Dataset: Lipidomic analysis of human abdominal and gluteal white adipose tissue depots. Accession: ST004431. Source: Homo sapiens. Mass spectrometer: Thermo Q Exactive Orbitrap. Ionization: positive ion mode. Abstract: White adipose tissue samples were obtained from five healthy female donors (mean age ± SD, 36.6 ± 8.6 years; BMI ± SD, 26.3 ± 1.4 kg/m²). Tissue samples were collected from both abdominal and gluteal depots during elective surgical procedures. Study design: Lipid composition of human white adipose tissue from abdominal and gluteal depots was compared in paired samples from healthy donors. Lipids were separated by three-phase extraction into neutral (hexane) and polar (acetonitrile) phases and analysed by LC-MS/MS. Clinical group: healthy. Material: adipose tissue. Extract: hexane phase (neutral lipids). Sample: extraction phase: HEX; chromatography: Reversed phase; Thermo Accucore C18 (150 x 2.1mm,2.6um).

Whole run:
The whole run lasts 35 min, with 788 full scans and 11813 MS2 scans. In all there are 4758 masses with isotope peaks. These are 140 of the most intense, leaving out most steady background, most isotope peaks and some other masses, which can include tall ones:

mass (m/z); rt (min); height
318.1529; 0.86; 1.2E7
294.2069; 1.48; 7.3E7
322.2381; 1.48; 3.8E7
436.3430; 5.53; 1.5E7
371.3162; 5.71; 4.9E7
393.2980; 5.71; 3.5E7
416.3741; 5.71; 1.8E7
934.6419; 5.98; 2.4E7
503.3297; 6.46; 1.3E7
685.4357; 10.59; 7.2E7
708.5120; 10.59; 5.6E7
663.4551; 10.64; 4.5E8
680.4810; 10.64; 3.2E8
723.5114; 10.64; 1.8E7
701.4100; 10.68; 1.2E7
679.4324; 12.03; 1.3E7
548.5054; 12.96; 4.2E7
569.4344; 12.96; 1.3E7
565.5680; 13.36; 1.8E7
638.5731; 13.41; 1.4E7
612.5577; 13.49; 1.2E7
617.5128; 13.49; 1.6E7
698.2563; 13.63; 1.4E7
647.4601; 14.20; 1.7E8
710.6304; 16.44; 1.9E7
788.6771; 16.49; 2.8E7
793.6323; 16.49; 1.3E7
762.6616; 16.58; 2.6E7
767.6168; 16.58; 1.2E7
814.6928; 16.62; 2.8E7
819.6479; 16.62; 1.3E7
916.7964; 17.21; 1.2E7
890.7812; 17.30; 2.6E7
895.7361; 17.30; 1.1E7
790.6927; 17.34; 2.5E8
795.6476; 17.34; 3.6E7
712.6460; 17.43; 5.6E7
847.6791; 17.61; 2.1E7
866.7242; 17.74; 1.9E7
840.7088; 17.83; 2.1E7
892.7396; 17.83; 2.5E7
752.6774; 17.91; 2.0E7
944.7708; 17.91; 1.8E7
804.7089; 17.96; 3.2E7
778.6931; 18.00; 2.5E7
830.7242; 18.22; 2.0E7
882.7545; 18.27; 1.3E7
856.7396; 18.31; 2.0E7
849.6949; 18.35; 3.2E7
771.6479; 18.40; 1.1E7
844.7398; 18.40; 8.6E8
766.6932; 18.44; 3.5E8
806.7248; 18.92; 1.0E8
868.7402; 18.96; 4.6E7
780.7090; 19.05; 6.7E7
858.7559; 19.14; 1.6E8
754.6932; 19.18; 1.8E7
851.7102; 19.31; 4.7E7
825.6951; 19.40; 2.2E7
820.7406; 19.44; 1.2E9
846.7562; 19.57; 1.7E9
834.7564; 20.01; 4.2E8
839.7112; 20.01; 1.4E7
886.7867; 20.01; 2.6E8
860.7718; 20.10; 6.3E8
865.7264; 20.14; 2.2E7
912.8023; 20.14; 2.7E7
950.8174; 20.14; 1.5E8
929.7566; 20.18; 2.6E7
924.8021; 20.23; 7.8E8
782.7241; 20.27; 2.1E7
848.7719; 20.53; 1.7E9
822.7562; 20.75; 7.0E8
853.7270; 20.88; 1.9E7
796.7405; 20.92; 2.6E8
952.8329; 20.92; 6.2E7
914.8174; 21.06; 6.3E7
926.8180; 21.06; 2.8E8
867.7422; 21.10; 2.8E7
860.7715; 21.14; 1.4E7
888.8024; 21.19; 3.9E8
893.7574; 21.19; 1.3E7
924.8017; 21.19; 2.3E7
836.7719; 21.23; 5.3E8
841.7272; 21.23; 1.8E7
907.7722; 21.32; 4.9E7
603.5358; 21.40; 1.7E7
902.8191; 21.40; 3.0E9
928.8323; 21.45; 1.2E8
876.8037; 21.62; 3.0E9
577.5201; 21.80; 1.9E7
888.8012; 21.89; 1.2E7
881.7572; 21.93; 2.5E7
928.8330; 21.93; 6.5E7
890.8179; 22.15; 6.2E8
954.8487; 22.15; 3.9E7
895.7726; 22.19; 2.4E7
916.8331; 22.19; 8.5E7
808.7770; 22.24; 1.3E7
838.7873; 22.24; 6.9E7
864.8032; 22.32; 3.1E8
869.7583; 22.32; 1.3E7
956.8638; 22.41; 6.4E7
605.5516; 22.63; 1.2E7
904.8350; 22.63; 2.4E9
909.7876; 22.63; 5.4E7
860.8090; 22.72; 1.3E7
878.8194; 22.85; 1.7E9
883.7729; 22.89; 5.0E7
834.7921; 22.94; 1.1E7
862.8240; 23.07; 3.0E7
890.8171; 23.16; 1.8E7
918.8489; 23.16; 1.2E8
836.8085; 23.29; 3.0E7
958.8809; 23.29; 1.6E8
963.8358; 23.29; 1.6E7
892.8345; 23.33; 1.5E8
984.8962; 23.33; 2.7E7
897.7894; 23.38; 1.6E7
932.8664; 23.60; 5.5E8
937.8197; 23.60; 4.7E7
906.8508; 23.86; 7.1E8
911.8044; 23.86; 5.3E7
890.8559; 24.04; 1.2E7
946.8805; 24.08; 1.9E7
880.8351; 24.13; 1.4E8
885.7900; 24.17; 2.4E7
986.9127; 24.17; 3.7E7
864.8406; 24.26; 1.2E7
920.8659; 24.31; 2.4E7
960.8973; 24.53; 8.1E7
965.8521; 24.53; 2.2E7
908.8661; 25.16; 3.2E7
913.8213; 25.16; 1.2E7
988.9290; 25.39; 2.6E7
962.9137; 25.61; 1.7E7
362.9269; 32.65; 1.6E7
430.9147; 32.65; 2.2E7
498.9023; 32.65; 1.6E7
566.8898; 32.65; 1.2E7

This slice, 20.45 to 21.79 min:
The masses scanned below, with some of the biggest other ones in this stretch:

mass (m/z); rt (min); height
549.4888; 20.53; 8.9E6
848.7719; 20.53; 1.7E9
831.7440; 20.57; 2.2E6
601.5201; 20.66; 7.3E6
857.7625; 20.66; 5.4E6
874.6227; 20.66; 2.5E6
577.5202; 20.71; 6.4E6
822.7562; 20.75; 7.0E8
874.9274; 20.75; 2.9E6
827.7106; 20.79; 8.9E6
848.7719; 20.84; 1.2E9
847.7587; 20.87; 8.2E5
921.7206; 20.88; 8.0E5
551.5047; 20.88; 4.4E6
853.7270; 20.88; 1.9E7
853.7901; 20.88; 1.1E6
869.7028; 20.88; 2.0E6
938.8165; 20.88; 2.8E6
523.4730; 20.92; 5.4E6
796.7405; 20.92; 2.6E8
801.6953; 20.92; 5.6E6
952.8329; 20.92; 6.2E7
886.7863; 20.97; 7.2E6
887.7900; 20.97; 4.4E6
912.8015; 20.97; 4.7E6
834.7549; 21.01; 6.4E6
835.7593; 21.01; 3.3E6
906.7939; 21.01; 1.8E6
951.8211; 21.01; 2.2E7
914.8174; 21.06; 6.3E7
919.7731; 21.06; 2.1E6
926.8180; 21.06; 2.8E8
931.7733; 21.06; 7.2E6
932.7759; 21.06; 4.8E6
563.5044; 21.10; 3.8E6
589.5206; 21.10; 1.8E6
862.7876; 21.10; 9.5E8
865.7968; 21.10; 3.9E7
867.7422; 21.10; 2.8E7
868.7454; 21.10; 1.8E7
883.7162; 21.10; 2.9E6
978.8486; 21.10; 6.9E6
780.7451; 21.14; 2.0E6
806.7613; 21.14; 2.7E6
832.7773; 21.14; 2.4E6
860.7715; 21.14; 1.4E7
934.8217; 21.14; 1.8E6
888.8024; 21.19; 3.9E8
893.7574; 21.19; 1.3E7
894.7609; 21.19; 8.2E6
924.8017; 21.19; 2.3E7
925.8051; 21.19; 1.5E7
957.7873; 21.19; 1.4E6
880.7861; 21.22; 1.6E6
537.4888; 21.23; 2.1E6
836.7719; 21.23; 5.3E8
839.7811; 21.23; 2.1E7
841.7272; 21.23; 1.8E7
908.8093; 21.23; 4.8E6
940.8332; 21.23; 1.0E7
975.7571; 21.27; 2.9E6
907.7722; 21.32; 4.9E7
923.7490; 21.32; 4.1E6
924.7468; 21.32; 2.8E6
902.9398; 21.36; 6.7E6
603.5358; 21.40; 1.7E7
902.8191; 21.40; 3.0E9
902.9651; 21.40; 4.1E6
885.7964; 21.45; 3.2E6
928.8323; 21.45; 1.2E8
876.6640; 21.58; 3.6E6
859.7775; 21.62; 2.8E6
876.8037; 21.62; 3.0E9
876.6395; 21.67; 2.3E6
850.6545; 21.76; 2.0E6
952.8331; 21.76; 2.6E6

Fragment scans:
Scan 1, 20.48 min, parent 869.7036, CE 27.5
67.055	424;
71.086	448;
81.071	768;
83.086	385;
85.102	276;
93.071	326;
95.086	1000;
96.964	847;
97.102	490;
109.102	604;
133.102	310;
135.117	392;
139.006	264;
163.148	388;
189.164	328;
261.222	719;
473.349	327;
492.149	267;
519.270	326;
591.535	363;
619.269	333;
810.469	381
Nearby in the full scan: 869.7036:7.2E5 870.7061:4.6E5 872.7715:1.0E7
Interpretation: Tentative composition C53H98KO6+.
Peak formulas, by exact mass:
261.222 = C18H29O+
163.148 = C12H19+
133.102 = C10H13+
109.102 = C8H13+
97.102 = C7H13+
95.086 = C7H11+
93.071 = C7H9+
85.102 = C6H13+
83.086 = C6H11+
81.071 = C6H9+
71.086 = C5H11+
67.055 = C5H7+

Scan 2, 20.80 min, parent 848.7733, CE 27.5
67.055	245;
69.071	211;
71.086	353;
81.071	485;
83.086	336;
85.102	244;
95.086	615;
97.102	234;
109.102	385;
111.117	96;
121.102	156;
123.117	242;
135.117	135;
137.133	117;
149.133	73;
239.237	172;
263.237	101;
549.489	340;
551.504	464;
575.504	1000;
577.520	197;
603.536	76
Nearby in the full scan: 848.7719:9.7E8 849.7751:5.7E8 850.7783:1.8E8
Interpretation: This mass peaks at the same time as that of scan 1, and the two masses fit one molecule, C53H98O6, as [M+K]+ there and [M+NH4]+ here. triacylglycerol; TG 50:2; C53H98O6; [M+NH4]+. Only the total of carbons and double bonds is known.
Peak formulas, by exact mass:
603.536 = C39H71O4+
577.520 = C37H69O4+
575.504 = C37H67O4+
551.504 = C35H67O4+
549.489 = C35H65O4+
263.237 = C18H31O+
239.237 = C16H31O+
137.133 = C10H17+
111.117 = C8H15+
109.102 = C8H13+
97.102 = C7H13+
95.086 = C7H11+
85.102 = C6H13+
83.086 = C6H11+
81.071 = C6H9+
71.086 = C5H11+
69.071 = C5H9+
67.055 = C5H7+

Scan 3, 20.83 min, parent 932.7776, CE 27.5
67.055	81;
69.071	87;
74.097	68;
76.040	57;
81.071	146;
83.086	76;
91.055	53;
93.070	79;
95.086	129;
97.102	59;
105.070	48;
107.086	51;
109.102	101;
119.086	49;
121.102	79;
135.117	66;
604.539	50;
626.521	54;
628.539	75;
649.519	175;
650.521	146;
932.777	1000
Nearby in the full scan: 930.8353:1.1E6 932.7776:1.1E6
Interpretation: Tentative composition C59H104NaO6+.

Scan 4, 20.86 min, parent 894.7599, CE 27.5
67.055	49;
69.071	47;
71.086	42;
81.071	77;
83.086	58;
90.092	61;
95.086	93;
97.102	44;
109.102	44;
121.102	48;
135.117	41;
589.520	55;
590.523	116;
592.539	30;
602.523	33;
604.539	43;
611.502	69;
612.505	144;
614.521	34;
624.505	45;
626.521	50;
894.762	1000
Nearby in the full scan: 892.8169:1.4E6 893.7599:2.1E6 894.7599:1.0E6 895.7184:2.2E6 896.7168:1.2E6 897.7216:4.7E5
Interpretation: Tentative composition C56H102NaO6+. Class: Glycerolipids. The selected precursor is its M+1 isotope peak.

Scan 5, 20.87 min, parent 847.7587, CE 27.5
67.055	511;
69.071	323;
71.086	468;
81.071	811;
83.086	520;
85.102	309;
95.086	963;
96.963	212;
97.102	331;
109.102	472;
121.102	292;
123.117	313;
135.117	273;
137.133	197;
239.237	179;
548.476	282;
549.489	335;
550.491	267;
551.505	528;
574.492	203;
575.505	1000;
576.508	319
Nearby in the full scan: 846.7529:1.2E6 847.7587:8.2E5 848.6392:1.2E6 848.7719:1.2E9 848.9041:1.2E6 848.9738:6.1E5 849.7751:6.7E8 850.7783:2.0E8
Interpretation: Tentative composition C53H100NO6+.

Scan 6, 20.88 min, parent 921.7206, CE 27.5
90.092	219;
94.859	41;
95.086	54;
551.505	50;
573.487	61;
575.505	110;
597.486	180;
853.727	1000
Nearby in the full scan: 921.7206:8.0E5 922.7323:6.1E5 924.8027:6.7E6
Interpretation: Fragments with one fitting formula: 95.086 C7H11+, 90.092 C4H12NO+. Formula: undetermined. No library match.

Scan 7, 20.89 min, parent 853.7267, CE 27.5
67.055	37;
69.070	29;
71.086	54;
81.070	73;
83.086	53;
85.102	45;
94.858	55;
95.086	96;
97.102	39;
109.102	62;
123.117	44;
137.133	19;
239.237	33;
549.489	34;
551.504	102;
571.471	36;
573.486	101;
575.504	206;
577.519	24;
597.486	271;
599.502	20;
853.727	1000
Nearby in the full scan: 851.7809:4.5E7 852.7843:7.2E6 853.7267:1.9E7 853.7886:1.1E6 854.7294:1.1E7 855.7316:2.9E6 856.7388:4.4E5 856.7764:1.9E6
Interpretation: Appears at about the same time as scan 2, and the two masses fit one molecule, C53H98O6, as [M+NH4]+ there and [M+Na]+ here. The ion is then C53H98NaO6+.
Peak formulas, by exact mass:
853.727 = precursor
599.502 = C37H68NaO4+
597.486 = C37H66NaO4+
577.519 = C35H70NaO4+
573.486 = C35H66NaO4+
571.471 = C35H64NaO4+
239.237 = C16H31O+
137.133 = C10H17+
109.102 = C8H13+
97.102 = C7H13+
95.086 = C7H11+
85.102 = C6H13+
83.086 = C6H11+
81.070 = C6H9+
71.086 = C5H11+
69.070 = C5H9+
67.055 = C5H7+

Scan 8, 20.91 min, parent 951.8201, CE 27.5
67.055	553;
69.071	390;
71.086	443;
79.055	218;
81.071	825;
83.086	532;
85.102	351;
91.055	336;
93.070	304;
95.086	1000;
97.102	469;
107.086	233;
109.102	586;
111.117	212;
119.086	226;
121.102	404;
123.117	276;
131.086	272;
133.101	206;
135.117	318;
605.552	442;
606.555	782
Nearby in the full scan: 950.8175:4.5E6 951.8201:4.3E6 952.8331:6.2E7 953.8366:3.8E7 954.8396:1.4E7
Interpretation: Tentative composition C61H108NO6+.

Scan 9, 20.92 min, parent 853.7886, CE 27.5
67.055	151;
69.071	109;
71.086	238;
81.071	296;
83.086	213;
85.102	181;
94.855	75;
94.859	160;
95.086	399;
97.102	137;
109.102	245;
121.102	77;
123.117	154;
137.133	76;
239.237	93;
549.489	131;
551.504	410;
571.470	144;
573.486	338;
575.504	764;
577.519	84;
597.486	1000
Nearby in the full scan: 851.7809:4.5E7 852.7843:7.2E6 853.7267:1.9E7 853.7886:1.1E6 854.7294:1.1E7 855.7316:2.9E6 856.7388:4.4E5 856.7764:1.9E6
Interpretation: Fragments with one fitting formula: 137.133 C10H17+, 109.102 C8H13+, 97.102 C7H13+, 95.086 C7H11+, 85.102 C6H13+, 83.086 C6H11+, 81.071 C6H9+, 71.086 C5H11+, 69.071 C5H9+, 67.055 C5H7+. Formula: undetermined. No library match. The spectrum may be mixed.

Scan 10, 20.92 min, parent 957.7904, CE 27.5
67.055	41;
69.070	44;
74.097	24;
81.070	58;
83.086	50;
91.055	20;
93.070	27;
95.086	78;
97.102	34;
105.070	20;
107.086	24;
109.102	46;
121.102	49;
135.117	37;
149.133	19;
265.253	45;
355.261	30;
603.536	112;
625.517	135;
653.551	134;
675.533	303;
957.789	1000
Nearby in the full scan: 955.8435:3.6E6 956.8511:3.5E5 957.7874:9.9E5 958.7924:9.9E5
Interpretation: Tentative composition C61H106NaO6+.
Peak formulas, by exact mass:
957.789 = precursor
675.533 = C43H72NaO4+
625.517 = C39H70NaO4+
265.253 = C18H33O+
109.102 = C8H13+
107.086 = C8H11+
105.070 = C8H9+
97.102 = C7H13+
95.086 = C7H11+
93.070 = C7H9+
91.055 = C7H7+
83.086 = C6H11+
81.070 = C6H9+
69.070 = C5H9+
67.055 = C5H7+

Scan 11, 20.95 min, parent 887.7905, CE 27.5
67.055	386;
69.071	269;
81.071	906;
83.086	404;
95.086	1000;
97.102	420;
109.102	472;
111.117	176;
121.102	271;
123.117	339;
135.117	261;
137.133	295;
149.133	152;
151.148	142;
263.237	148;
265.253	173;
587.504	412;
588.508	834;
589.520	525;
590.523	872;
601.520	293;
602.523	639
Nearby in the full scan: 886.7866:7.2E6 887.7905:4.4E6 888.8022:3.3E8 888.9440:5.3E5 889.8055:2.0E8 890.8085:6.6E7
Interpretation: Tentative composition C56H104NO6+.

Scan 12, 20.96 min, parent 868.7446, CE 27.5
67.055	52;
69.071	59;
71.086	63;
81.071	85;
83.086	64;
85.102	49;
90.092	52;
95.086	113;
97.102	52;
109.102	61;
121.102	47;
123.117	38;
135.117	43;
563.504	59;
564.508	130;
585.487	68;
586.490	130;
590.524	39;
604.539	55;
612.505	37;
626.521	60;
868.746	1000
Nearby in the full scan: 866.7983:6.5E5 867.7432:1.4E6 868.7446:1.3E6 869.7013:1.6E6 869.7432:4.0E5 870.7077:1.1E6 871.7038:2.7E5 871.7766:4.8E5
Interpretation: Tentative composition C54H100NaO6+. Class: Glycerolipids. The selected precursor is its M+1 isotope peak.

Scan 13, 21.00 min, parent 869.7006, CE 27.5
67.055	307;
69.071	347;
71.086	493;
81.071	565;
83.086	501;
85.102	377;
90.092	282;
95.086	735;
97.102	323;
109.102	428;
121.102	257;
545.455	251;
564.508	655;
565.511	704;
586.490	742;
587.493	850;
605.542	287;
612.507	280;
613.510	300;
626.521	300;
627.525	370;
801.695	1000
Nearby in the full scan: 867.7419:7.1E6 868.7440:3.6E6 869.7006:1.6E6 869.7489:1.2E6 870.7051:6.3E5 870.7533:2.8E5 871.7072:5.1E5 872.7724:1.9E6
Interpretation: This mass peaks at the same time as that of scan 2, and the two masses fit one molecule, C53H98O6, as [M+NH4]+ there and [M+K]+ here. So this ion is probably C53H98KO6+.

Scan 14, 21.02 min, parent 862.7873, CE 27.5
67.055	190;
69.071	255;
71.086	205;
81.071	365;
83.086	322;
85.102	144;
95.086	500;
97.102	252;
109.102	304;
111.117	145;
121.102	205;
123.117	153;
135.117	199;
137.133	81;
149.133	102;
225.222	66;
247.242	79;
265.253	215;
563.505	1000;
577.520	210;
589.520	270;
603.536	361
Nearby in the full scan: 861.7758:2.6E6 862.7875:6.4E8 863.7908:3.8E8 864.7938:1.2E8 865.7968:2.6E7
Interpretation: triacylglycerol; TG 51:2; C54H100O6; [M+NH4]+.
Peak formulas, by exact mass:
603.536 = C39H71O4+
589.520 = C38H69O4+
577.520 = C37H69O4+
563.505 = C36H67O4+
265.253 = C18H33O+
247.242 = C18H31+
225.222 = C15H29O+
137.133 = C10H17+
111.117 = C8H15+
109.102 = C8H13+
97.102 = C7H13+
95.086 = C7H11+
85.102 = C6H13+
83.086 = C6H11+
81.071 = C6H9+
71.086 = C5H11+
69.071 = C5H9+
67.055 = C5H7+

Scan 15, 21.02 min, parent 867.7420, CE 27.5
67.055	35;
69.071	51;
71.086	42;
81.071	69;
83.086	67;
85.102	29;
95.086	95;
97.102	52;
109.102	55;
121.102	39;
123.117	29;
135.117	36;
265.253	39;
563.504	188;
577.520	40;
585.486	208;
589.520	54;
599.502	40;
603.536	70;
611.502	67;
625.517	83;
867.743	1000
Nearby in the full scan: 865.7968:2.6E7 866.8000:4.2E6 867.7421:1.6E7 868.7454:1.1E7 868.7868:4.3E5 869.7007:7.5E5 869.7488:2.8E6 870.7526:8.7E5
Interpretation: Appears at about the same time as scan 14, and together they fit one molecule, C54H100O6, as [M+NH4]+ there and [M+Na]+ here. The ion is then C54H100NaO6+.
Peak formulas, by exact mass:
867.743 = precursor
625.517 = C39H70NaO4+
611.502 = C38H68NaO4+
599.502 = C37H68NaO4+
585.486 = C36H66NaO4+
109.102 = C8H13+
97.102 = C7H13+
95.086 = C7H11+
85.102 = C6H13+
83.086 = C6H11+
81.071 = C6H9+
71.086 = C5H11+
69.071 = C5H9+
67.055 = C5H7+

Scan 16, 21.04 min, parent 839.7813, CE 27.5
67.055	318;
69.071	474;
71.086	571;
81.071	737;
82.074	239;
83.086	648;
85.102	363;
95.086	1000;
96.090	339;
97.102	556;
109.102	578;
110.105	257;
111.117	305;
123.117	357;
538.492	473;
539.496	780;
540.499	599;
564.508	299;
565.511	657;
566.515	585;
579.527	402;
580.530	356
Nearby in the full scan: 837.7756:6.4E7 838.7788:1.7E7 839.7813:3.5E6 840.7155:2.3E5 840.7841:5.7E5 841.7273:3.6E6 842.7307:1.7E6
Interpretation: Ion formula C51H103N2O6+; adduct and structure open. This ion alone may not settle the call.
Peak formulas, by exact mass:
111.117 = C8H15+
109.102 = C8H13+
97.102 = C7H13+
95.086 = C7H11+
85.102 = C6H13+
83.086 = C6H11+
81.071 = C6H9+
71.086 = C5H11+
69.071 = C5H9+
67.055 = C5H7+

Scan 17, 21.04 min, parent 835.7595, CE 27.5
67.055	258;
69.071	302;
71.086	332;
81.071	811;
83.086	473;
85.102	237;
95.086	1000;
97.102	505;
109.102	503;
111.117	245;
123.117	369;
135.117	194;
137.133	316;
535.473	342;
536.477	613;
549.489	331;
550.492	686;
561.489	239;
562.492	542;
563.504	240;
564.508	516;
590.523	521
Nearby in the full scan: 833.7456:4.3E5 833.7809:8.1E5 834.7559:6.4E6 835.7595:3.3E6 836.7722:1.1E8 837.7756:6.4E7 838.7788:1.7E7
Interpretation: Tentative composition C52H100NO6+.

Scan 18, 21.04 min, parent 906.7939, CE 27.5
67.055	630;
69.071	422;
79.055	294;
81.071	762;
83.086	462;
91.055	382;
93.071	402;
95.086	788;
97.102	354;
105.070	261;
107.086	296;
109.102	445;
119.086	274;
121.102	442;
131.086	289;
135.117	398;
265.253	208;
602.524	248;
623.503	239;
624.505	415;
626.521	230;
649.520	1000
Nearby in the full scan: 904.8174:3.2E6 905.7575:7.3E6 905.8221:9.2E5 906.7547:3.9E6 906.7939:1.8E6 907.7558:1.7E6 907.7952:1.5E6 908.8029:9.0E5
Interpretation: Tentative composition C57H105NNaO5+. This ion alone may not settle the call. The spectrum may be mixed.
Peak formulas, by exact mass:
649.520 = C41H70NaO4+
623.503 = C39H68NaO4+
265.253 = C18H33O+
131.086 = C10H11+
119.086 = C9H11+
109.102 = C8H13+
107.086 = C8H11+
105.070 = C8H9+
97.102 = C7H13+
95.086 = C7H11+
93.071 = C7H9+
91.055 = C7H7+
83.086 = C6H11+
81.071 = C6H9+
79.055 = C6H7+
69.071 = C5H9+
67.055 = C5H7+

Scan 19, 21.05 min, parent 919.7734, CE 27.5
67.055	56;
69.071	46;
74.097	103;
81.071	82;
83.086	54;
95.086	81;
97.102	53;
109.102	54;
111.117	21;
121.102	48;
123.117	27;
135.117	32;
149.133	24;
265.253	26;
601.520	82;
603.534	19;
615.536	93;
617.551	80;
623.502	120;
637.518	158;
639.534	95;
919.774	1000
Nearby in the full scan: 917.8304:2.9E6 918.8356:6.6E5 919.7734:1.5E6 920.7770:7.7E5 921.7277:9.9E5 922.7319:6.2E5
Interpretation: C58H104NaO6+; most likely C58H104O6 as [M+Na]+. No structure assigned. Class: Glycerolipids.
Peak formulas, by exact mass:
919.774 = precursor
639.534 = C40H72NaO4+
637.518 = C40H70NaO4+
623.502 = C39H68NaO4+
603.534 = C37H72NaO4+
265.253 = C18H33O+
111.117 = C8H15+
109.102 = C8H13+
97.102 = C7H13+
95.086 = C7H11+
83.086 = C6H11+
81.071 = C6H9+
69.071 = C5H9+
67.055 = C5H7+

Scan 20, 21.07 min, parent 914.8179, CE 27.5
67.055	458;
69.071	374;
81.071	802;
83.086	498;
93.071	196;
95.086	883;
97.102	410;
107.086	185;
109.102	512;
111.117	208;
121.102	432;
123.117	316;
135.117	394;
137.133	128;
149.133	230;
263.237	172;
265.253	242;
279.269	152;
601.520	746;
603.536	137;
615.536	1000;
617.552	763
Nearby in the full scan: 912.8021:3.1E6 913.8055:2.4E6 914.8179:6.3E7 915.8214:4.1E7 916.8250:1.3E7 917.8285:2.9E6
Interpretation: Comes out with scan 19, and together they fit one molecule, C58H104O6, as [M+Na]+ there and [M+NH4]+ here. [M+NH4]+ of TG 55:4, C58H104O6 (rule-based lipid annotation).
Peak formulas, by exact mass:
617.552 = C40H73O4+
615.536 = C40H71O4+
603.536 = C39H71O4+
601.520 = C39H69O4+
279.269 = C19H35O+
265.253 = C18H33O+
263.237 = C18H31O+
137.133 = C10H17+
111.117 = C8H15+
109.102 = C8H13+
107.086 = C8H11+
97.102 = C7H13+
95.086 = C7H11+
93.071 = C7H9+
83.086 = C6H11+
81.071 = C6H9+
69.071 = C5H9+
67.055 = C5H7+

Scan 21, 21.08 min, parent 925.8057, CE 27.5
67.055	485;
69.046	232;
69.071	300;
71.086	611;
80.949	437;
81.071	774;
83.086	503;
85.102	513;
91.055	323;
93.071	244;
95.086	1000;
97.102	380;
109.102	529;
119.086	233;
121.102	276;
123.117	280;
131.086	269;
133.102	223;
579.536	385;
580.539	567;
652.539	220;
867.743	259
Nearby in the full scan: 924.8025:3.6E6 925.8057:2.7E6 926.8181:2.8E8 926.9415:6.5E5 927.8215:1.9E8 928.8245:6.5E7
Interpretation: Tentative composition C59H106NO6+.

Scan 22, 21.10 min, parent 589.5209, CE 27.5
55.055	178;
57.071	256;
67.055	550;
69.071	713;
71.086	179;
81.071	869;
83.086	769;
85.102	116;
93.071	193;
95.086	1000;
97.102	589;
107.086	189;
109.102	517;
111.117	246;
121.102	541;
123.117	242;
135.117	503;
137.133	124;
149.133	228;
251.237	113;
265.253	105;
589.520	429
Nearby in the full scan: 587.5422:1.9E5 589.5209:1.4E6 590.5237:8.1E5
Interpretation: Comes out with scan 14, whose fragments include this mass, so it may be a piece formed before the scan. From this scan alone: Ion formula C38H69O4+; adduct and structure open. Class: Glycerolipids.
Peak formulas, by exact mass:
589.520 = precursor
265.253 = C18H33O+
251.237 = C17H31O+
137.133 = C10H17+
111.117 = C8H15+
109.102 = C8H13+
107.086 = C8H11+
97.102 = C7H13+
95.086 = C7H11+
93.071 = C7H9+
85.102 = C6H13+
83.086 = C6H11+
81.071 = C6H9+
71.086 = C5H11+
69.071 = C5H9+
67.055 = C5H7+
57.071 = C4H9+
55.055 = C4H7+

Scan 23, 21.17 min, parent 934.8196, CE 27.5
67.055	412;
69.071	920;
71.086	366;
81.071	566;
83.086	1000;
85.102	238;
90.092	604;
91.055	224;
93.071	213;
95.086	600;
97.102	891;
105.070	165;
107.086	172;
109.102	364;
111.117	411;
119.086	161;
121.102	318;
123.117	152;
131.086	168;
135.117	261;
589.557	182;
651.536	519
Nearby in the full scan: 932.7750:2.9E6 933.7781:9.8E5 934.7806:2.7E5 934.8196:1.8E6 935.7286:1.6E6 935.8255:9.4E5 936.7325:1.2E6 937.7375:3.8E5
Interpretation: Ion formula C61H108NO5+; adduct and structure open. This ion alone may not settle the call.
Peak formulas, by exact mass:
651.536 = C43H71O4+
589.557 = C39H73O3+
131.086 = C10H11+
119.086 = C9H11+
111.117 = C8H15+
109.102 = C8H13+
107.086 = C8H11+
105.070 = C8H9+
97.102 = C7H13+
95.086 = C7H11+
93.071 = C7H9+
91.055 = C7H7+
90.092 = C4H12NO+
85.102 = C6H13+
83.086 = C6H11+
81.071 = C6H9+
71.086 = C5H11+
69.071 = C5H9+
67.055 = C5H7+

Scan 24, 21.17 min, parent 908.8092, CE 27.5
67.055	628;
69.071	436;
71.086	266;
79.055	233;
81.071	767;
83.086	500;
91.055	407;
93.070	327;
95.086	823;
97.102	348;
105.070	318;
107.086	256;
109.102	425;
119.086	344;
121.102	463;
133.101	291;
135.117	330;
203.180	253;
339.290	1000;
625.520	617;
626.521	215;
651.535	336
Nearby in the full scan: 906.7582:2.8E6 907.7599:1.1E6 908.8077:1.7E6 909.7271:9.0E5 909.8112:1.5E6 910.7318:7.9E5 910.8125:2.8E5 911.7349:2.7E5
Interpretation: Ion formula C59H106NO5+; adduct and structure open. This ion alone may not settle the call.
Peak formulas, by exact mass:
339.290 = C21H39O3+
203.180 = C15H23+
133.101 = C10H13+
119.086 = C9H11+
109.102 = C8H13+
107.086 = C8H11+
105.070 = C8H9+
97.102 = C7H13+
95.086 = C7H11+
93.070 = C7H9+
91.055 = C7H7+
83.086 = C6H11+
81.071 = C6H9+
79.055 = C6H7+
71.086 = C5H11+
69.071 = C5H9+
67.055 = C5H7+

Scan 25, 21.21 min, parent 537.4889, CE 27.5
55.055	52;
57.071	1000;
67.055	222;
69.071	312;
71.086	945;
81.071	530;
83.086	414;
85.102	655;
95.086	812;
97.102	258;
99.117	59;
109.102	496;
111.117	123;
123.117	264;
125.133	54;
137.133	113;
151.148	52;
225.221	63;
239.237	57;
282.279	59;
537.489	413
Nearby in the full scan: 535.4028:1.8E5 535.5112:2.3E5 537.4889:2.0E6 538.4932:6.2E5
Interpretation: Ion formula C34H65O4+; adduct and structure open. Class: Glycerolipids.
Peak formulas, by exact mass:
537.489 = precursor
225.221 = C15H29O+
151.148 = C11H19+
137.133 = C10H17+
125.133 = C9H17+
111.117 = C8H15+
109.102 = C8H13+
99.117 = C7H15+
97.102 = C7H13+
95.086 = C7H11+
85.102 = C6H13+
83.086 = C6H11+
81.071 = C6H9+
71.086 = C5H11+
69.071 = C5H9+
67.055 = C5H7+
57.071 = C4H9+
55.055 = C4H7+

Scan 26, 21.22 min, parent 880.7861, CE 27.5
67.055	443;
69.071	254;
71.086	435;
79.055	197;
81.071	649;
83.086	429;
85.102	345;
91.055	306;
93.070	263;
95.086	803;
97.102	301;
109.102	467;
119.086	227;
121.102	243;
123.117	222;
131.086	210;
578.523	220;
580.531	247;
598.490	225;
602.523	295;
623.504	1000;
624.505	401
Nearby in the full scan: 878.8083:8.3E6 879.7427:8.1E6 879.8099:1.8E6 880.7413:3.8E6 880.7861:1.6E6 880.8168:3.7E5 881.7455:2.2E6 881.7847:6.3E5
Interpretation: Fragments with one fitting formula: 131.086 C10H11+, 119.086 C9H11+, 109.102 C8H13+, 97.102 C7H13+, 95.086 C7H11+, 93.070 C7H9+, 91.055 C7H7+, 85.102 C6H13+, 83.086 C6H11+, 81.071 C6H9+, 79.055 C6H7+, 71.086 C5H11+, 69.071 C5H9+, 67.055 C5H7+. Possible markers: 91.055 (benzyl or tropylium). Formula: undetermined. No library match. The spectrum may be mixed.

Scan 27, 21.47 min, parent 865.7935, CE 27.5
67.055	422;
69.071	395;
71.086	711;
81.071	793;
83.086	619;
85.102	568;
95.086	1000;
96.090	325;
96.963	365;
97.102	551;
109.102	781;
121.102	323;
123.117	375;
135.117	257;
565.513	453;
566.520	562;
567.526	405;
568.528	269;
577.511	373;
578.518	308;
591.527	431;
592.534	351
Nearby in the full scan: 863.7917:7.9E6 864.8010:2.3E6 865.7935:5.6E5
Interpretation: Fragments with one fitting formula: 109.102 C8H13+, 97.102 C7H13+, 95.086 C7H11+, 85.102 C6H13+, 83.086 C6H11+, 81.071 C6H9+, 71.086 C5H11+, 69.071 C5H9+, 67.055 C5H7+. Formula: undetermined. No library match.

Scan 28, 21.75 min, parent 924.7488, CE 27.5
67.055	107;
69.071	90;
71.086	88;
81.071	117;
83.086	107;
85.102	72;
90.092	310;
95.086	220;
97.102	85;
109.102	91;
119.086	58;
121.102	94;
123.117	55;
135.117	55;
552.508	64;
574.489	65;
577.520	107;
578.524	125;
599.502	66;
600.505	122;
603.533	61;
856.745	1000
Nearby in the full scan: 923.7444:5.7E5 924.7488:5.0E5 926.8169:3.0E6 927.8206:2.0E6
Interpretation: Fragments with one fitting formula: 119.086 C9H11+, 109.102 C8H13+, 97.102 C7H13+, 95.086 C7H11+, 90.092 C4H12NO+, 85.102 C6H13+, 83.086 C6H11+, 81.071 C6H9+, 71.086 C5H11+, 69.071 C5H9+, 67.055 C5H7+. Formula: undetermined. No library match.

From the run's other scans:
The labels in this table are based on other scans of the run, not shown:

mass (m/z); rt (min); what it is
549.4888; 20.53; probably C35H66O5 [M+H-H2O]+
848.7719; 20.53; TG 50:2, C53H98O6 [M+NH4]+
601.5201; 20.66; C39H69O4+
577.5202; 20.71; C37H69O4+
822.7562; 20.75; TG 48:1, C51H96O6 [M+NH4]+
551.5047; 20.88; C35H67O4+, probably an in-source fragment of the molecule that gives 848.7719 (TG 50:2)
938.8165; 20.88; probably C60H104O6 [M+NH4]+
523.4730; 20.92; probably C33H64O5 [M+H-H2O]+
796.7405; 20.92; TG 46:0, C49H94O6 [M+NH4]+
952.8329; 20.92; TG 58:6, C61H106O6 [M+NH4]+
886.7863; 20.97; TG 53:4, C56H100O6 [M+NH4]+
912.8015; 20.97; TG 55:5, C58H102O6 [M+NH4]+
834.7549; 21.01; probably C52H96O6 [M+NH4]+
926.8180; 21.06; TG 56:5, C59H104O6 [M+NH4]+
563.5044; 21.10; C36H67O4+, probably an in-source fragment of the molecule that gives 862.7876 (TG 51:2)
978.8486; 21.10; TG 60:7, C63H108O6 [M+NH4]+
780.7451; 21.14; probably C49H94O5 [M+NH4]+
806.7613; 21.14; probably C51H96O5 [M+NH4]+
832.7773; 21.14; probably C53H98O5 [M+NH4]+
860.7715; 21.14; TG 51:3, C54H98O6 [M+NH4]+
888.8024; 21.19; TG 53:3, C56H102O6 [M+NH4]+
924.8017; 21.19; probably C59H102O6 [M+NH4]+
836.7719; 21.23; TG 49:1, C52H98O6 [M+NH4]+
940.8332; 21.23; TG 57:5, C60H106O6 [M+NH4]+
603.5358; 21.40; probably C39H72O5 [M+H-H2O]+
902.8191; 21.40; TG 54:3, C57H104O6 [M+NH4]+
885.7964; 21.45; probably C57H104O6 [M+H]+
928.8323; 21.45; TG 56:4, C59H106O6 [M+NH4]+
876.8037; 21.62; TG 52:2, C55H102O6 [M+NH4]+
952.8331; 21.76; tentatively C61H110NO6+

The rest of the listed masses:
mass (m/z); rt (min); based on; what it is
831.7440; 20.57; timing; probably [M+H]+ of the molecule that gives 848.7719 (TG 50:2)
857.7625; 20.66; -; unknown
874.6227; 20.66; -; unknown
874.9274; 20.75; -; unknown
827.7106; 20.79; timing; probably [M+Na]+ of the molecule that gives 822.7562 (TG 48:1)
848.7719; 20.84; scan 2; TG 50:2, C53H98O6 [M+NH4]+
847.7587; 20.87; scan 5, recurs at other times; perhaps an isotope peak of C53H100NO6+ (perhaps background, or a peak's tail)
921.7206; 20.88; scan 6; unknown
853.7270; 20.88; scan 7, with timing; probably [M+Na]+ of the molecule that gives 848.7719 (TG 50:2)
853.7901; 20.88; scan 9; unknown
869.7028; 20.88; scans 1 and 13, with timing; probably [M+K]+ of the molecule that gives 848.7719 (TG 50:2)
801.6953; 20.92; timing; probably [M+Na]+ of the molecule that gives 796.7405 (TG 46:0)
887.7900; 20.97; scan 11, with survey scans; probably an isotope peak of 886.7863
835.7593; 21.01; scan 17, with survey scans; probably an isotope peak of 834.7549
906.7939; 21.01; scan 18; tentatively C57H105NNaO5+ (the spectrum may be mixed)
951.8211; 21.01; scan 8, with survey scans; probably an isotope peak of 950.8177
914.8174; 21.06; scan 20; TG 55:4, C58H104O6 [M+NH4]+
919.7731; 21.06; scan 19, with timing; probably [M+Na]+ of the molecule that gives 914.8174 (TG 55:4)
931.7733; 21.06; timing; probably [M+Na]+ of the molecule that gives 926.8180 (TG 56:5)
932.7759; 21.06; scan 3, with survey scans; probably an isotope peak of 931.7733
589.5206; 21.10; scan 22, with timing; C38H69O4+, probably an in-source fragment of the molecule that gives 862.7876 (TG 51:2)
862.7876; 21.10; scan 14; TG 51:2, C54H100O6 [M+NH4]+
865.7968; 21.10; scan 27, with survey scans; probably an isotope peak of 862.7876
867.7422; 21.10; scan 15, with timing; probably [M+Na]+ of the molecule that gives 862.7876 (TG 51:2)
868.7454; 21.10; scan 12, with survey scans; probably an isotope peak of 867.7422
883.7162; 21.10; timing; probably [M+K]+ of the molecule that gives 862.7876 (TG 51:2)
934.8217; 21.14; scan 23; probably C61H108NO5+
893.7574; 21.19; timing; probably [M+Na]+ of the molecule that gives 888.8024 (TG 53:3)
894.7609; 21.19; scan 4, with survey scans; probably an isotope peak of 893.7574
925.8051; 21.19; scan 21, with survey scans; probably an isotope peak of 924.8017
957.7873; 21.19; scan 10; tentatively C61H106NaO6+
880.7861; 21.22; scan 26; unknown
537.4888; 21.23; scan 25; C34H65O4+
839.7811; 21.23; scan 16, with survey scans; probably an isotope peak of 836.7719, and not the ion that its scan alone suggests
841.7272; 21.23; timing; probably [M+Na]+ of the molecule that gives 836.7719 (TG 49:1)
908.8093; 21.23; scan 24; probably C59H106NO5+
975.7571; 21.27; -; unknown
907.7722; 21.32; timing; probably [M+Na]+ of the molecule that gives 902.8191 (TG 54:3)
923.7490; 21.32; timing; probably [M+K]+ of the molecule that gives 902.8191 (TG 54:3)
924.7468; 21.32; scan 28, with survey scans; probably an isotope peak of 923.7490
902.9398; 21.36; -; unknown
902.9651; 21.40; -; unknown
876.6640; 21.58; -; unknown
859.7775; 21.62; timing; probably [M+H]+ of the molecule that gives 876.8037 (TG 52:2)
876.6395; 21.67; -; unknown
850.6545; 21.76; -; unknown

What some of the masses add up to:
- At 20.53 min, 2 masses probably come from one molecule, TG 50:2 (C53H98O6): 848.7719 [M+NH4]+ and 831.7440 [M+H]+.
- At 20.75 min, 2 masses probably come from one molecule, TG 48:1 (C51H96O6): 822.7562 [M+NH4]+ and 827.7106 [M+Na]+.
- At 20.84 min, 4 masses probably come from one molecule, TG 50:2 (C53H98O6): 848.7719 [M+NH4]+, 853.7270 [M+Na]+, 869.7028 [M+K]+ and 551.5047 fragment.
- At 20.92 min, 2 masses probably come from one molecule, TG 46:0 (C49H94O6): 796.7405 [M+NH4]+ and 801.6953 [M+Na]+.
- At 21.06 min, 2 masses probably come from one molecule, TG 55:4 (C58H104O6): 914.8174 [M+NH4]+ and 919.7731 [M+Na]+.
- At 21.06 min, 2 masses probably come from one molecule, TG 56:5 (C59H104O6): 926.8180 [M+NH4]+ and 931.7733 [M+Na]+.
- At 21.10 min, 5 masses probably come from one molecule, TG 51:2 (C54H100O6): 862.7876 [M+NH4]+, 867.7422 [M+Na]+, 883.7162 [M+K]+, 563.5044 fragment and 589.5206 fragment.
- At 21.19 min, 2 masses probably come from one molecule, TG 53:3 (C56H102O6): 888.8024 [M+NH4]+ and 893.7574 [M+Na]+.
- At 21.23 min, 2 masses probably come from one molecule, TG 49:1 (C52H98O6): 836.7719 [M+NH4]+ and 841.7272 [M+Na]+.
- At 21.40 min, 3 masses probably come from one molecule, TG 54:3 (C57H104O6): 902.8191 [M+NH4]+, 907.7722 [M+Na]+ and 923.7490 [M+K]+.
- At 21.62 min, 2 masses probably come from one molecule, TG 52:2 (C55H102O6): 876.8037 [M+NH4]+ and 859.7775 [M+H]+.